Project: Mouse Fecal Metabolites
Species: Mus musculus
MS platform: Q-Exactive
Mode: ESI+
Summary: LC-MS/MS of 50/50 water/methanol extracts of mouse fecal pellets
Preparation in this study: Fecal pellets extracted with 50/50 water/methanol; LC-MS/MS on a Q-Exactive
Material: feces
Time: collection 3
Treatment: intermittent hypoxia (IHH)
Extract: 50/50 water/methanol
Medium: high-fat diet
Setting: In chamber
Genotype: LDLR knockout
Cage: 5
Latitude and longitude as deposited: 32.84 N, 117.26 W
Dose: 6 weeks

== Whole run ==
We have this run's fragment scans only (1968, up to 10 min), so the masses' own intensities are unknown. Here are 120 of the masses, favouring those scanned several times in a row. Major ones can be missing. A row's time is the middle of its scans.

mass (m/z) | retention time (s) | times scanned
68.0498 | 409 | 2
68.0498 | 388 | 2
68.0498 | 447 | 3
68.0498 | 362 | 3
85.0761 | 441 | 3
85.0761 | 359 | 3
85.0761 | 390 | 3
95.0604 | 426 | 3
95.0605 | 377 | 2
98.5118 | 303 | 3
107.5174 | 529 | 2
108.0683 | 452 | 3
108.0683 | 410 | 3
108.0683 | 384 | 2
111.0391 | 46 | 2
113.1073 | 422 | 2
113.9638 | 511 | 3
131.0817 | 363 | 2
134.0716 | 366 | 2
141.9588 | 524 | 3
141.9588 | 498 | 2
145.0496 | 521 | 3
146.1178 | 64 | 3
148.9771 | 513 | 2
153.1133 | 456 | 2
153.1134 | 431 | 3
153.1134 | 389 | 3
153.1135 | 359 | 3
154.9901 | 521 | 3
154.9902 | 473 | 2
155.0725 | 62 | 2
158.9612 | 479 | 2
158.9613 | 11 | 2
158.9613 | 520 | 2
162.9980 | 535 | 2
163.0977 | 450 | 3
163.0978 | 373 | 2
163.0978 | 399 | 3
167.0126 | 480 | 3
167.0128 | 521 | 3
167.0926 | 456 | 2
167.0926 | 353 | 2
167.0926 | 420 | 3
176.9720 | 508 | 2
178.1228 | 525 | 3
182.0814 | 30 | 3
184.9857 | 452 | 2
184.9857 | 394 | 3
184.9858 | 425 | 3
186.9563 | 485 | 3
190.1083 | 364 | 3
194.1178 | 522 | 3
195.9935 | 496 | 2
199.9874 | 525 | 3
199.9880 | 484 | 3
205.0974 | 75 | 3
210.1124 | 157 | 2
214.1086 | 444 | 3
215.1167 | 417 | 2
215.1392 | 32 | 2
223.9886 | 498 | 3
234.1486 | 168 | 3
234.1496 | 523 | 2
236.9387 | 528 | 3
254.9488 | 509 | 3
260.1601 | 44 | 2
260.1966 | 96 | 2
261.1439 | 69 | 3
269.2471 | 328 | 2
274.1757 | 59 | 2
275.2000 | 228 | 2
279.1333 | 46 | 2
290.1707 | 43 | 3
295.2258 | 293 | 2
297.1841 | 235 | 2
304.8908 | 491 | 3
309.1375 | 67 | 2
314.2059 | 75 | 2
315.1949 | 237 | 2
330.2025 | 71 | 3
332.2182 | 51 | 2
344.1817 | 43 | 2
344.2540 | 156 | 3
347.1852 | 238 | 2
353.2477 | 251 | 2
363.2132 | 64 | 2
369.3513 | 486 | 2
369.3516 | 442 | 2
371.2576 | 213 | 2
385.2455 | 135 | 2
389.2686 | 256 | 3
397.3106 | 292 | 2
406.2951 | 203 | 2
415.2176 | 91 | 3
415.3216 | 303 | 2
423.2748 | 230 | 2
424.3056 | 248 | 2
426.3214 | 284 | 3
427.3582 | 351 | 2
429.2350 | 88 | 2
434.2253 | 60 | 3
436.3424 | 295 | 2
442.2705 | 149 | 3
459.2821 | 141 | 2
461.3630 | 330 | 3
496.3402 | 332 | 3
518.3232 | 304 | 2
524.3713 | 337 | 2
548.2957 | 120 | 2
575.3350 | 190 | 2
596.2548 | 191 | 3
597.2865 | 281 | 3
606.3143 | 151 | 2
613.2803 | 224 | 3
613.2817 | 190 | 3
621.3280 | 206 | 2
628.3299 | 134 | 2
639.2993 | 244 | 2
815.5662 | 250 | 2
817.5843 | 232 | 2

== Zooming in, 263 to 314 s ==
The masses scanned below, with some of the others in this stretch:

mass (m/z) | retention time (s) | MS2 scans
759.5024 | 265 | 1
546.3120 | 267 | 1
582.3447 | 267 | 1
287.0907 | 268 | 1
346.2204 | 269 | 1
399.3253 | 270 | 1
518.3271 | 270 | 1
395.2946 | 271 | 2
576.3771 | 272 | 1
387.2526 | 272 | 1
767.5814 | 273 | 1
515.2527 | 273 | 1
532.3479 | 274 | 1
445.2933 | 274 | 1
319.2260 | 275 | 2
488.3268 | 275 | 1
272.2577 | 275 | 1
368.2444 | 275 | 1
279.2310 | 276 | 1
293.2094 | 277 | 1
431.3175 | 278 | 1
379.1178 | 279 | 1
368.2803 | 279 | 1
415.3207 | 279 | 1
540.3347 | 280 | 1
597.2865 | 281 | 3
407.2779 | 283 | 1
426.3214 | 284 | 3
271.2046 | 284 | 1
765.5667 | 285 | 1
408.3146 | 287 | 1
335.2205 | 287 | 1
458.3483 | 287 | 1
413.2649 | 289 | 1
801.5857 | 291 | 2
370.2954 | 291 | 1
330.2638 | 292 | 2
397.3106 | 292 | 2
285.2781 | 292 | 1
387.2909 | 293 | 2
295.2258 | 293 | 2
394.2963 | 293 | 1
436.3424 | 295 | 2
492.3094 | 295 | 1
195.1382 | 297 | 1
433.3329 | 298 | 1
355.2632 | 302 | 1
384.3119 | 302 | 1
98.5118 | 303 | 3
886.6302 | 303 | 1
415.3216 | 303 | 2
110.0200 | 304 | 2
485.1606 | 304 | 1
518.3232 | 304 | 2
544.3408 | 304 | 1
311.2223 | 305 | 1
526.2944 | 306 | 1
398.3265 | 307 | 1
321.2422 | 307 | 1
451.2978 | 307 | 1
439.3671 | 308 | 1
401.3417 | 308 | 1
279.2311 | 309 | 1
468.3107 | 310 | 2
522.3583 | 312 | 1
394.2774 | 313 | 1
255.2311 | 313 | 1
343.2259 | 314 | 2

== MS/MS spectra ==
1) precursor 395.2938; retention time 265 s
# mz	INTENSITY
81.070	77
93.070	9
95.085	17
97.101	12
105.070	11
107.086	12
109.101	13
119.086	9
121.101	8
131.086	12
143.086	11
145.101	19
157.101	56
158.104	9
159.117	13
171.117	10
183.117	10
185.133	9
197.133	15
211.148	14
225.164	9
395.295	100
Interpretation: The ion is C27H39O2+. Class: Steroids and steroid derivatives.
Peak formulas, by exact mass:
  m/z 81.070 C6H9+
  m/z 93.070 C7H9+
  m/z 95.085 C7H11+
  m/z 97.101 C7H13+
  m/z 105.070 C8H9+
  m/z 107.086 C8H11+
  m/z 109.101 C8H13+
  m/z 119.086 C9H11+
  m/z 121.101 C9H13+
  m/z 131.086 C10H11+
  m/z 143.086 C11H11+
  m/z 145.101 C11H13+
  m/z 157.101 C12H13+
  m/z 159.117 C12H15+
  m/z 171.117 C13H15+
  m/z 183.117 C14H15+
  m/z 185.133 C14H17+
  m/z 197.133 C15H17+
  m/z 211.148 C16H19+
  m/z 225.164 C17H21+
  m/z 395.295 precursor

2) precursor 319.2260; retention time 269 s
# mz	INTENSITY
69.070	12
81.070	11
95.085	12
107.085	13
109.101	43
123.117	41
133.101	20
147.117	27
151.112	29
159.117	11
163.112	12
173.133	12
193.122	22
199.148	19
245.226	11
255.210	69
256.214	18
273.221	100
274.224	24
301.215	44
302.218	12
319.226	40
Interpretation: The ion is C20H31O3+.
Peak formulas, by exact mass:
  m/z 69.070 C5H9+
  m/z 81.070 C6H9+
  m/z 95.085 C7H11+
  m/z 107.085 C8H11+
  m/z 109.101 C8H13+
  m/z 123.117 C9H15+
  m/z 133.101 C10H13+
  m/z 147.117 C11H15+
  m/z 151.112 C10H15O+
  m/z 159.117 C12H15+
  m/z 163.112 C11H15O+
  m/z 173.133 C13H17+
  m/z 193.122 C12H17O2+
  m/z 199.148 C15H19+
  m/z 245.226 C18H29+
  m/z 255.210 C19H27+
  m/z 273.221 C19H29O+
  m/z 301.215 C20H29O2+
  m/z 319.226 precursor

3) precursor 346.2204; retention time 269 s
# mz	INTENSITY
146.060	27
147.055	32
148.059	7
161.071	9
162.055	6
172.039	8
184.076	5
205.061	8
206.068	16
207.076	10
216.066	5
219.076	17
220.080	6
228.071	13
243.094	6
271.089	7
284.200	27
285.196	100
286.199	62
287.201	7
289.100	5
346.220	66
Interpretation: Tentative composition C20H29N2O3+. The selected precursor is its M+1 isotope peak.

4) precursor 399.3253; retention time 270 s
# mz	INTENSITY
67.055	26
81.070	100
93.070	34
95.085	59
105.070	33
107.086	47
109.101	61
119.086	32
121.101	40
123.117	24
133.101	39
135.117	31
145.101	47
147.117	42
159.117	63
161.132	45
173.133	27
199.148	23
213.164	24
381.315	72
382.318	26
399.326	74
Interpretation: The ion is C27H43O2+.
Peak formulas, by exact mass:
  m/z 67.055 C5H7+
  m/z 81.070 C6H9+
  m/z 93.070 C7H9+
  m/z 95.085 C7H11+
  m/z 105.070 C8H9+
  m/z 107.086 C8H11+
  m/z 109.101 C8H13+
  m/z 119.086 C9H11+
  m/z 121.101 C9H13+
  m/z 123.117 C9H15+
  m/z 133.101 C10H13+
  m/z 135.117 C10H15+
  m/z 145.101 C11H13+
  m/z 147.117 C11H15+
  m/z 159.117 C12H15+
  m/z 161.132 C12H17+
  m/z 173.133 C13H17+
  m/z 199.148 C15H19+
  m/z 213.164 C16H21+
  m/z 381.315 C27H41O+
  m/z 399.326 precursor

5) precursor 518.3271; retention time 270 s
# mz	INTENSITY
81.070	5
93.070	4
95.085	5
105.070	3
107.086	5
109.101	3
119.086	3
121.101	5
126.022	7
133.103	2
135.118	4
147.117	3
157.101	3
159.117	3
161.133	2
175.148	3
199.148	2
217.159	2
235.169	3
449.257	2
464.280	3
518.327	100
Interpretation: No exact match. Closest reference: (((3b)-3-hydroxy-24-oxocholan-5-en-24-yl)amino)ethanesulfonic acid, CC(CCC(=O)NCCS(=O)(=O)O)C1CCC2C3CC=C4CC(O)CCC4(C)C3CCC12C ([M+H-H2O]+ 464.2829), shifted by +54.0470 (+C4H6). Ion formula C30H48NO4S+. Treat the relationship as a lead only.
Peak formulas, by exact mass:
  m/z 81.070 C6H9+
  m/z 93.070 C7H9+
  m/z 95.085 C7H11+
  m/z 105.070 C8H9+
  m/z 107.086 C8H11+
  m/z 109.101 C8H13+
  m/z 119.086 C9H11+
  m/z 121.101 C9H13+
  m/z 126.022 C2H8NO3S+
  m/z 147.117 C11H15+
  m/z 157.101 C12H13+
  m/z 159.117 C12H15+
  m/z 161.133 C12H17+
  m/z 175.148 C13H19+
  m/z 199.148 C15H19+
  m/z 217.159 C15H21O+
  m/z 518.327 precursor

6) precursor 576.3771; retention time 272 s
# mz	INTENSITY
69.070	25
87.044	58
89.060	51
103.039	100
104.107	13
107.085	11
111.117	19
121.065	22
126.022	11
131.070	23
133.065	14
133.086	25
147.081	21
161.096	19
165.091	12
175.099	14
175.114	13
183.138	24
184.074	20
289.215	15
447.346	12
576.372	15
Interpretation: Likely formula C29H50O10 ([M+NH4]+, ion C29H54NO10+).
Peak formulas, by exact mass:
  m/z 69.070 C5H9+
  m/z 87.044 C4H7O2+
  m/z 89.060 C4H9O2+
  m/z 103.039 C4H7O3+
  m/z 107.085 C8H11+
  m/z 111.117 C8H15+
  m/z 121.065 C8H9O+
  m/z 131.070 C6H11O3+
  m/z 133.065 C9H9O+
  m/z 133.086 C6H13O3+
  m/z 147.081 C10H11O+
  m/z 161.096 C11H13O+
  m/z 165.091 C10H13O2+
  m/z 175.099 C11H13NO+•
  m/z 183.138 C11H19O2+
  m/z 289.215 C19H29O2+
  m/z 447.346 C28H47O4+
  m/z 576.372 precursor

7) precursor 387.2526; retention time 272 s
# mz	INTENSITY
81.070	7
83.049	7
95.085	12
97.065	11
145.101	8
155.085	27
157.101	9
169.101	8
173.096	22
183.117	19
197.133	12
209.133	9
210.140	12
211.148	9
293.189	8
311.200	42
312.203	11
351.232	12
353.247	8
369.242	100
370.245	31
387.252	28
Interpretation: The ion is C24H35O4+. Class: Steroids and steroid derivatives.
Ranked candidates:
  12alpha-hydroxy-3-oxochola-4,6-dien-24-oate, CC(CCC(=O)O)C1CCC2C3C=CC4=CC(=O)CCC4(C)C3CC(O)C12C as [M+H]+: 0.30
  7alpha,12alpha-dihydroxy-3-oxochol-4-en-24-oate, CC(CCC(=O)O)C1CCC2C3C(O)CC4=CC(=O)CCC4(C)C3CC(O)C12C as [M+H-H2O]+: 0.05
  not listed: 0.65
Peak formulas, by exact mass:
  m/z 81.070 C6H9+
  m/z 83.049 C5H7O+
  m/z 95.085 C7H11+
  m/z 97.065 C6H9O+
  m/z 145.101 C11H13+
  m/z 155.085 C12H11+
  m/z 157.101 C12H13+
  m/z 169.101 C13H13+
  m/z 173.096 C12H13O+
  m/z 183.117 C14H15+
  m/z 197.133 C15H17+
  m/z 209.133 C16H17+
  m/z 210.140 C16H18+•
  m/z 211.148 C16H19+
  m/z 293.189 C21H25O+
  m/z 311.200 C21H27O2+
  m/z 351.232 C24H31O2+
  m/z 369.242 C24H33O3+
  m/z 387.252 precursor

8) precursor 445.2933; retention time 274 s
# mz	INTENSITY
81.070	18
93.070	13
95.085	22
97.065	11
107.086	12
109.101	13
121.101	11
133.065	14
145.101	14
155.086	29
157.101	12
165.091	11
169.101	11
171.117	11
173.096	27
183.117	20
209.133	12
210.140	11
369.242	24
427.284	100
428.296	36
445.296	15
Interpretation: The ion is C27H41O5+.
Peak formulas, by exact mass:
  m/z 81.070 C6H9+
  m/z 93.070 C7H9+
  m/z 95.085 C7H11+
  m/z 97.065 C6H9O+
  m/z 107.086 C8H11+
  m/z 109.101 C8H13+
  m/z 121.101 C9H13+
  m/z 133.065 C9H9O+
  m/z 145.101 C11H13+
  m/z 155.086 C12H11+
  m/z 157.101 C12H13+
  m/z 165.091 C10H13O2+
  m/z 169.101 C13H13+
  m/z 171.117 C13H15+
  m/z 173.096 C12H13O+
  m/z 183.117 C14H15+
  m/z 209.133 C16H17+
  m/z 210.140 C16H18+•
  m/z 369.242 C24H33O3+
  m/z 427.284 C27H39O4+
  m/z 445.296 precursor

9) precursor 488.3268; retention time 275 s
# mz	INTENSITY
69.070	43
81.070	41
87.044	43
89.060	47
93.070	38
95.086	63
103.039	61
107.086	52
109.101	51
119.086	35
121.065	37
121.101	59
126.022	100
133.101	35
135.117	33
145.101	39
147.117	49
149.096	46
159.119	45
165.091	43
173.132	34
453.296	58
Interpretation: Low-mass fragments fit 173.132 C13H17+, 147.117 C11H15+, 145.101 C11H13+, 135.117 C10H15+, 133.101 C10H13+, 121.101 C9H13+, 119.086 C9H11+, 109.101 C8H13+, 107.086 C8H11+, 103.039 C4H7O3+, 95.086 C7H11+, 93.070 C7H9+, 89.060 C4H9O2+, 87.044 C4H7O2+, 81.070 C6H9+, 69.070 C5H9+. Often a marker: 89.060 (polyethylene glycol unit); isomers are possible. No confident formula. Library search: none.

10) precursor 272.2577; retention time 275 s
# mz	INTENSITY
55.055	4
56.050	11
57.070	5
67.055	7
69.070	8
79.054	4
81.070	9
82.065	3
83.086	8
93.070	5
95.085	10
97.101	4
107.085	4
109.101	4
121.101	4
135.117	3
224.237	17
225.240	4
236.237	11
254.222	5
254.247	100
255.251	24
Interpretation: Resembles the [M+H]+ spectrum of SPB 17:1;O2 (m/z 286.2741); the precursor differs by -CH2. Ion C16H34NO2+, neutral C16H33NO2. Probably one CH2 fewer (demethylated form or lower homolog); the site is not known. The scaffold is a hypothesis.
Peak formulas, by exact mass:
  m/z 55.055 C4H7+
  m/z 56.050 C3H6N+
  m/z 57.070 C4H9+
  m/z 67.055 C5H7+
  m/z 69.070 C5H9+
  m/z 79.054 C6H7+
  m/z 81.070 C6H9+
  m/z 82.065 C5H8N+
  m/z 83.086 C6H11+
  m/z 93.070 C7H9+
  m/z 95.085 C7H11+
  m/z 97.101 C7H13+
  m/z 107.085 C8H11+
  m/z 109.101 C8H13+
  m/z 121.101 C9H13+
  m/z 135.117 C10H15+
  m/z 224.237 C15H30N+
  m/z 236.237 C16H30N+
  m/z 254.247 C16H32NO+

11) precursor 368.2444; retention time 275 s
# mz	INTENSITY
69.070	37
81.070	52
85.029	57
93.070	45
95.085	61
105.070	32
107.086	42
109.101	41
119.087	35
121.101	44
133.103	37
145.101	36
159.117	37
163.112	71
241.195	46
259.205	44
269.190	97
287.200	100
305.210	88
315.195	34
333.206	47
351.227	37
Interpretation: Likely formula C20H30O5 ([M+NH4]+, ion C20H34NO5+). This scan alone may not settle the call.
Peak formulas, by exact mass:
  m/z 69.070 C5H9+
  m/z 81.070 C6H9+
  m/z 85.029 C4H5O2+
  m/z 93.070 C7H9+
  m/z 95.085 C7H11+
  m/z 105.070 C8H9+
  m/z 107.086 C8H11+
  m/z 109.101 C8H13+
  m/z 121.101 C9H13+
  m/z 145.101 C11H13+
  m/z 159.117 C12H15+
  m/z 163.112 C11H15O+
  m/z 241.195 C18H25+
  m/z 259.205 C18H27O+
  m/z 269.190 C19H25O+
  m/z 287.200 C19H27O2+
  m/z 305.210 C19H29O3+
  m/z 315.195 C20H27O3+
  m/z 333.206 C20H29O4+

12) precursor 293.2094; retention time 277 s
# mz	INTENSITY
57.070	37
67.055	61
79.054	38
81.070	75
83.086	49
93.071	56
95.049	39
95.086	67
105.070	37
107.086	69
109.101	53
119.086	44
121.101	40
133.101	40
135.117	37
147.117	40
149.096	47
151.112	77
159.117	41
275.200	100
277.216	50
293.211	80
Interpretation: The ion is C18H29O3+.
Peak formulas, by exact mass:
  m/z 57.070 C4H9+
  m/z 67.055 C5H7+
  m/z 79.054 C6H7+
  m/z 81.070 C6H9+
  m/z 83.086 C6H11+
  m/z 93.071 C7H9+
  m/z 95.049 C6H7O+
  m/z 95.086 C7H11+
  m/z 105.070 C8H9+
  m/z 107.086 C8H11+
  m/z 109.101 C8H13+
  m/z 119.086 C9H11+
  m/z 121.101 C9H13+
  m/z 133.101 C10H13+
  m/z 135.117 C10H15+
  m/z 147.117 C11H15+
  m/z 149.096 C10H13O+
  m/z 151.112 C10H15O+
  m/z 159.117 C12H15+
  m/z 275.200 C18H27O2+
  m/z 293.211 precursor

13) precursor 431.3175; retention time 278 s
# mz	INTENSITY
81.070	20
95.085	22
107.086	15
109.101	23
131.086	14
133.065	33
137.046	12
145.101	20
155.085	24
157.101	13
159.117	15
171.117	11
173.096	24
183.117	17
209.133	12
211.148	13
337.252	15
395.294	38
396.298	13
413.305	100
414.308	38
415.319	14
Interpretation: The ion is C27H43O4+.
Peak formulas, by exact mass:
  m/z 81.070 C6H9+
  m/z 95.085 C7H11+
  m/z 107.086 C8H11+
  m/z 109.101 C8H13+
  m/z 131.086 C10H11+
  m/z 133.065 C9H9O+
  m/z 145.101 C11H13+
  m/z 155.085 C12H11+
  m/z 157.101 C12H13+
  m/z 159.117 C12H15+
  m/z 171.117 C13H15+
  m/z 173.096 C12H13O+
  m/z 183.117 C14H15+
  m/z 209.133 C16H17+
  m/z 211.148 C16H19+
  m/z 337.252 C24H33O+
  m/z 395.294 C27H39O2+
  m/z 413.305 C27H41O3+

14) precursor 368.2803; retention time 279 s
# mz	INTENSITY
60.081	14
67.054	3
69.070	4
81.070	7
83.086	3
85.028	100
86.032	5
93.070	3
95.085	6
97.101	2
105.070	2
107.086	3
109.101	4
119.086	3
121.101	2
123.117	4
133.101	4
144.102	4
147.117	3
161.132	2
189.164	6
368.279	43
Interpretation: The ion is C21H38NO4+.
Peak formulas, by exact mass:
  m/z 60.081 C3H10N+
  m/z 81.070 C6H9+
  m/z 85.028 C4H5O2+
  m/z 95.085 C7H11+
  m/z 109.101 C8H13+
  m/z 123.117 C9H15+
  m/z 189.164 C14H21+
  m/z 368.279 precursor

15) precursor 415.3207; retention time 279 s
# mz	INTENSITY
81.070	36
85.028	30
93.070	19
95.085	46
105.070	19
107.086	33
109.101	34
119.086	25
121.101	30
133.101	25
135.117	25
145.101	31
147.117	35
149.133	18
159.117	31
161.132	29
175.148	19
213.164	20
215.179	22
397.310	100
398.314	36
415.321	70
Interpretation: The ion is C27H43O3+.
Peak formulas, by exact mass:
  m/z 81.070 C6H9+
  m/z 85.028 C4H5O2+
  m/z 93.070 C7H9+
  m/z 95.085 C7H11+
  m/z 105.070 C8H9+
  m/z 107.086 C8H11+
  m/z 109.101 C8H13+
  m/z 119.086 C9H11+
  m/z 121.101 C9H13+
  m/z 133.101 C10H13+
  m/z 135.117 C10H15+
  m/z 145.101 C11H13+
  m/z 147.117 C11H15+
  m/z 149.133 C11H17+
  m/z 159.117 C12H15+
  m/z 161.132 C12H17+
  m/z 175.148 C13H19+
  m/z 213.164 C16H21+
  m/z 215.179 C16H23+
  m/z 397.310 C27H41O2+
  m/z 415.321 precursor

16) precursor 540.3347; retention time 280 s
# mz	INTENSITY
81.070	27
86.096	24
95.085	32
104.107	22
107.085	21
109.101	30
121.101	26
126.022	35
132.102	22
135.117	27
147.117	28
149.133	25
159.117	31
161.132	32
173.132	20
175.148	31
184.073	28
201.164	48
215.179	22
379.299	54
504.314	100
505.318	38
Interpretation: The ion is C29H50NO6S+.
Peak formulas, by exact mass:
  m/z 81.070 C6H9+
  m/z 86.096 C5H12N+
  m/z 95.085 C7H11+
  m/z 104.107 C5H14NO+
  m/z 107.085 C8H11+
  m/z 109.101 C8H13+
  m/z 121.101 C9H13+
  m/z 126.022 C2H8NO3S+
  m/z 132.102 C6H14NO2+
  m/z 135.117 C10H15+
  m/z 147.117 C11H15+
  m/z 149.133 C11H17+
  m/z 159.117 C12H15+
  m/z 161.132 C12H17+
  m/z 173.132 C13H17+
  m/z 175.148 C13H19+
  m/z 201.164 C15H21+
  m/z 215.179 C16H23+
  m/z 379.299 C27H39O+
  m/z 504.314 C29H46NO4S+

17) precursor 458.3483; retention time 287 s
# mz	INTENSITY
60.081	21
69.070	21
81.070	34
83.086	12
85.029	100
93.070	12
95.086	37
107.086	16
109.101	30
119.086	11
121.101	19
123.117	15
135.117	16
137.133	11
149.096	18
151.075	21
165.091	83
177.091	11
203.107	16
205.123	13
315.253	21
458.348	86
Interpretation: acylcarnitine; CAR 18:1;O2; C25H47NO6; [M+H]+. The places of the oxygens and of any double bond are not determined.
Peak formulas, by exact mass:
  m/z 60.081 C3H10N+
  m/z 69.070 C5H9+
  m/z 81.070 C6H9+
  m/z 83.086 C6H11+
  m/z 85.029 C4H5O2+
  m/z 93.070 C7H9+
  m/z 95.086 C7H11+
  m/z 107.086 C8H11+
  m/z 109.101 C8H13+
  m/z 119.086 C9H11+
  m/z 121.101 C9H13+
  m/z 123.117 C9H15+
  m/z 135.117 C10H15+
  m/z 137.133 C10H17+
  m/z 149.096 C10H13O+
  m/z 151.075 C9H11O2+
  m/z 165.091 C10H13O2+
  m/z 177.091 C11H13O2+
  m/z 203.107 C13H15O2+
  m/z 205.123 C13H17O2+
  m/z 315.253 C18H35O4+
  m/z 458.348 precursor

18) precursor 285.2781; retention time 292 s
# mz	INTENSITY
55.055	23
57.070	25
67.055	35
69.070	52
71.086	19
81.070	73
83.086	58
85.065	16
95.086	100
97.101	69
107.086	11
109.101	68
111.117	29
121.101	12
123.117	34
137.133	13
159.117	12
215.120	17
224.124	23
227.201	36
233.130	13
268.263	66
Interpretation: The ion is C18H37O2+.
Peak formulas, by exact mass:
  m/z 55.055 C4H7+
  m/z 57.070 C4H9+
  m/z 67.055 C5H7+
  m/z 69.070 C5H9+
  m/z 71.086 C5H11+
  m/z 81.070 C6H9+
  m/z 83.086 C6H11+
  m/z 85.065 C5H9O+
  m/z 95.086 C7H11+
  m/z 97.101 C7H13+
  m/z 107.086 C8H11+
  m/z 109.101 C8H13+
  m/z 111.117 C8H15+
  m/z 121.101 C9H13+
  m/z 123.117 C9H15+
  m/z 137.133 C10H17+
  m/z 227.201 C14H27O2+

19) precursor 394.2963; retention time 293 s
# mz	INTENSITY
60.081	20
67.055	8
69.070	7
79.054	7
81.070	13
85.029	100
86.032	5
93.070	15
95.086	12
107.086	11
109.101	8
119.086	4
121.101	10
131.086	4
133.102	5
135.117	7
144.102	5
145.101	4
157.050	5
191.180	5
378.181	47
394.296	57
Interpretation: The ion is C23H40NO4+.
Peak formulas, by exact mass:
  m/z 60.081 C3H10N+
  m/z 67.055 C5H7+
  m/z 69.070 C5H9+
  m/z 79.054 C6H7+
  m/z 81.070 C6H9+
  m/z 85.029 C4H5O2+
  m/z 93.070 C7H9+
  m/z 95.086 C7H11+
  m/z 107.086 C8H11+
  m/z 109.101 C8H13+
  m/z 119.086 C9H11+
  m/z 121.101 C9H13+
  m/z 133.102 C10H13+
  m/z 135.117 C10H15+
  m/z 144.102 C7H14NO2+
  m/z 157.050 C7H9O4+
  m/z 191.180 C14H23+
  m/z 394.296 precursor

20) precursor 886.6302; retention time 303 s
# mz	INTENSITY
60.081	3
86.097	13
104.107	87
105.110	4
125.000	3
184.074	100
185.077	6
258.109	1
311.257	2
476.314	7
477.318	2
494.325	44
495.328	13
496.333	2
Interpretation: phosphatidylcholine; PC 44:8; C52H88NO8P; [M+H]+. Sum composition; the individual chains are not resolved.
Peak formulas, by exact mass:
  m/z 86.097 C5H12N+
  m/z 104.107 C5H14NO+
  m/z 184.074 C5H15NO4P+

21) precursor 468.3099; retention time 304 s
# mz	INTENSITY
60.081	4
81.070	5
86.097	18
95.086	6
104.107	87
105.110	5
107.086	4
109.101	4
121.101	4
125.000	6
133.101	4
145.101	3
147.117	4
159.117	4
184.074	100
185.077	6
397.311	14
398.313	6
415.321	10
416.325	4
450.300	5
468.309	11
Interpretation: lysophosphatidylcholine; LPC 14:0; C22H46NO7P; [M+H]+.
Peak formulas, by exact mass:
  m/z 81.070 C6H9+
  m/z 86.097 C5H12N+
  m/z 95.086 C7H11+
  m/z 104.107 C5H14NO+
  m/z 109.101 C8H13+
  m/z 125.000 C2H6O4P+
  m/z 159.117 C12H15+
  m/z 184.074 C5H15NO4P+
  m/z 450.300 C22H45NO6P+
  m/z 468.309 precursor

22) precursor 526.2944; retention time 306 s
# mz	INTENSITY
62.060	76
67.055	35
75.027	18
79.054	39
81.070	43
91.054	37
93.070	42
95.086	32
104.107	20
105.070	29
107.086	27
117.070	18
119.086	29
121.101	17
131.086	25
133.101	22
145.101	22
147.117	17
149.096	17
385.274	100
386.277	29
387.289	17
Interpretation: The ion is C27H45NO7P+. Class: Glycerophospholipids.
Peak formulas, by exact mass:
  m/z 62.060 C2H8NO+
  m/z 67.055 C5H7+
  m/z 79.054 C6H7+
  m/z 81.070 C6H9+
  m/z 91.054 C7H7+
  m/z 93.070 C7H9+
  m/z 95.086 C7H11+
  m/z 104.107 C5H14NO+
  m/z 105.070 C8H9+
  m/z 107.086 C8H11+
  m/z 117.070 C9H9+
  m/z 119.086 C9H11+
  m/z 121.101 C9H13+
  m/z 131.086 C10H11+
  m/z 133.101 C10H13+
  m/z 145.101 C11H13+
  m/z 147.117 C11H15+
  m/z 149.096 C10H13O+
  m/z 385.274 C25H37O3+
  m/z 387.289 C25H39O3+

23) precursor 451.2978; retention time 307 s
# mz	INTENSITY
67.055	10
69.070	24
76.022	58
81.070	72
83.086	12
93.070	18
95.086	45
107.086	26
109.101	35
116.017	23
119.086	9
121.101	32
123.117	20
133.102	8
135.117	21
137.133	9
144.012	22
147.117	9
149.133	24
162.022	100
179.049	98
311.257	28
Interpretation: Likely formula C25H42N2O3S ([M+H]+, ion C25H43N2O3S+).
Ranked candidates for C25H42N2O3S [M+H]+:
  S-[(2E,6E,10E)-geranylgeranyl]-cysteinylglycine, CC(C)=CCCC(C)=CCCC(C)=CCCC(C)=CCSCC(N)C(=O)NCC(=O)O: 0.47
  not listed: 0.53
Peak formulas, by exact mass:
  m/z 67.055 C5H7+
  m/z 69.070 C5H9+
  m/z 76.022 C2H6NS+
  m/z 81.070 C6H9+
  m/z 83.086 C6H11+
  m/z 93.070 C7H9+
  m/z 95.086 C7H11+
  m/z 107.086 C8H11+
  m/z 109.101 C8H13+
  m/z 116.017 C4H6NOS+
  m/z 119.086 C9H11+
  m/z 121.101 C9H13+
  m/z 123.117 C9H15+
  m/z 133.102 C10H13+
  m/z 135.117 C10H15+
  m/z 137.133 C10H17+
  m/z 144.012 C5H6NO2S+
  m/z 147.117 C11H15+
  m/z 149.133 C11H17+
  m/z 162.022 C5H8NO3S+
  m/z 311.257 C19H35O3+

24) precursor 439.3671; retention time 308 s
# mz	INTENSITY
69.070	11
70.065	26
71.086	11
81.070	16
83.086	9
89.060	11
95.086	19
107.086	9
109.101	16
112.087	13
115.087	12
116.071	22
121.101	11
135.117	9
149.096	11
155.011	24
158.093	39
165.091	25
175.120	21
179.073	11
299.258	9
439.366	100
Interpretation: Likely formula C24H46N4O3 ([M+H]+, ion C24H47N4O3+).
Peak formulas, by exact mass:
  m/z 69.070 C5H9+
  m/z 70.065 C4H8N+
  m/z 71.086 C5H11+
  m/z 81.070 C6H9+
  m/z 83.086 C6H11+
  m/z 95.086 C7H11+
  m/z 107.086 C8H11+
  m/z 109.101 C8H13+
  m/z 112.087 C5H10N3+
  m/z 115.087 C5H11N2O+
  m/z 116.071 C5H10NO2+
  m/z 121.101 C9H13+
  m/z 135.117 C10H15+
  m/z 149.096 C10H13O+
  m/z 158.093 C6H12N3O2+
  m/z 165.091 C10H13O2+
  m/z 175.120 C6H15N4O2+
  m/z 179.073 C13H9N+•
  m/z 299.258 C18H35O3+
  m/z 439.366 precursor

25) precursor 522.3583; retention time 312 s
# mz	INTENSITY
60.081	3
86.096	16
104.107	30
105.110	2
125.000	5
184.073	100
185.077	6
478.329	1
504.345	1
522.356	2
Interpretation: The ion is C26H53NO7P+.
Peak formulas, by exact mass:
  m/z 86.096 C5H12N+
  m/z 104.107 C5H14NO+
  m/z 125.000 C2H6O4P+
  m/z 184.073 C5H15NO4P+
  m/z 522.356 precursor

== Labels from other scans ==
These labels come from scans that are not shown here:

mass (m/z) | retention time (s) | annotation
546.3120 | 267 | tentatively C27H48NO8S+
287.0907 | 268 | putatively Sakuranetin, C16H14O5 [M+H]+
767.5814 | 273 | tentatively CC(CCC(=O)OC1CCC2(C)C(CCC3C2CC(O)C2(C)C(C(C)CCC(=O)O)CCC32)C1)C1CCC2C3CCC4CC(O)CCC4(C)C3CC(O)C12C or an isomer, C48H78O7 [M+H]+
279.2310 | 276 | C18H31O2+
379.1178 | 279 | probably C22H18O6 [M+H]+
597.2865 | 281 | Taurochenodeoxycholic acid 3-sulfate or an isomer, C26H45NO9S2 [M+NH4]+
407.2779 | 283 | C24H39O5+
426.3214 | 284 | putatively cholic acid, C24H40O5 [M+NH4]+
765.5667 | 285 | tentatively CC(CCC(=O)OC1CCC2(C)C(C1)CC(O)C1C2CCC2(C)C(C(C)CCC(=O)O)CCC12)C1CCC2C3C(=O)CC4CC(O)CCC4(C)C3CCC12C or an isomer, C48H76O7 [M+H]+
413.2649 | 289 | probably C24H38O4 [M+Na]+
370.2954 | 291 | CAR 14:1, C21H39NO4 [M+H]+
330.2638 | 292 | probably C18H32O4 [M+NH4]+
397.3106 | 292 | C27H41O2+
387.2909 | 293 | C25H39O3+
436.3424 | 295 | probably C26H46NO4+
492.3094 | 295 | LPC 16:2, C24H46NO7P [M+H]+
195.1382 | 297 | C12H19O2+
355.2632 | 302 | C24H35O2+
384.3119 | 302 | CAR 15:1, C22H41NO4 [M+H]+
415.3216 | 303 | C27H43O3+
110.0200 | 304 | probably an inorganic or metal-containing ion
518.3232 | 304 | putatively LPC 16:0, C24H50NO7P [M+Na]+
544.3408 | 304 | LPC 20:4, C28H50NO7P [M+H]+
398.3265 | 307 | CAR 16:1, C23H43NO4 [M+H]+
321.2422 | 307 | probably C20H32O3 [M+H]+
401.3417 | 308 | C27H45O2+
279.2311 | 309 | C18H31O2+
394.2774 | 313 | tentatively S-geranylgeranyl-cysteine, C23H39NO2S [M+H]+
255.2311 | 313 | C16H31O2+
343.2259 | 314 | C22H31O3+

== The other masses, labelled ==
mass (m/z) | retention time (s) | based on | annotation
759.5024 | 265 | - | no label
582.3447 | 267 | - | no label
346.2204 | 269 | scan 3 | perhaps an isotope peak of C20H29N2O3+
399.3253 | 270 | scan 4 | C27H43O2+
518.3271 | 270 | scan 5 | C30H48NO4S+
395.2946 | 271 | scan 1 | C27H39O2+
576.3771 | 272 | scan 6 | probably C29H50O10 [M+NH4]+
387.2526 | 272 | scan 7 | C24H35O4+
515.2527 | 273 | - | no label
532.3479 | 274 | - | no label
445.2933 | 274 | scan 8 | C27H41O5+
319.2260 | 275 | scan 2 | C20H31O3+
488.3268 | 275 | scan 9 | no label
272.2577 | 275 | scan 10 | probably C16H33NO2 [M+H]+
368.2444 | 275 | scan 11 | probably C20H30O5 [M+NH4]+
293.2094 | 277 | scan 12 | C18H29O3+
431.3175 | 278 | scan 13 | C27H43O4+
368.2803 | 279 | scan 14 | C21H38NO4+
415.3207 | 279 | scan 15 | C27H43O3+
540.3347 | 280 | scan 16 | C29H50NO6S+
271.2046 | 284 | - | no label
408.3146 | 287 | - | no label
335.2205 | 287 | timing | probably [M+Na]+ of the molecule that gives 330.2638 (C18H32O4)
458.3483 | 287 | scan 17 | CAR 18:1;O2, C25H47NO6 [M+H]+
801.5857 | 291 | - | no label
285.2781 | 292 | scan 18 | C18H37O2+
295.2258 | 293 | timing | probably [M+H-H2O]+ of the molecule that gives 330.2638 (C18H32O4)
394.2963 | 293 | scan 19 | C23H40NO4+
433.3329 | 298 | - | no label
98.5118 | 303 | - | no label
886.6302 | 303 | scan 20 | PC 44:8, C52H88NO8P [M+H]+
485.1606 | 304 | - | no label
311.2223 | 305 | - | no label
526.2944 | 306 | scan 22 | C27H45NO7P+
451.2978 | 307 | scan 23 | probably C25H42N2O3S [M+H]+
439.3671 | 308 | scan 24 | probably C24H46N4O3 [M+H]+
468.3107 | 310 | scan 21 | LPC 14:0, C22H46NO7P [M+H]+
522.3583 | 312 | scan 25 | C26H53NO7P+

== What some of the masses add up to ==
- At 292 s, 3 masses probably come from one molecule, C18H32O4: 330.2638 [M+NH4]+, 335.2205 [M+Na]+ and 295.2258 [M+H-H2O]+.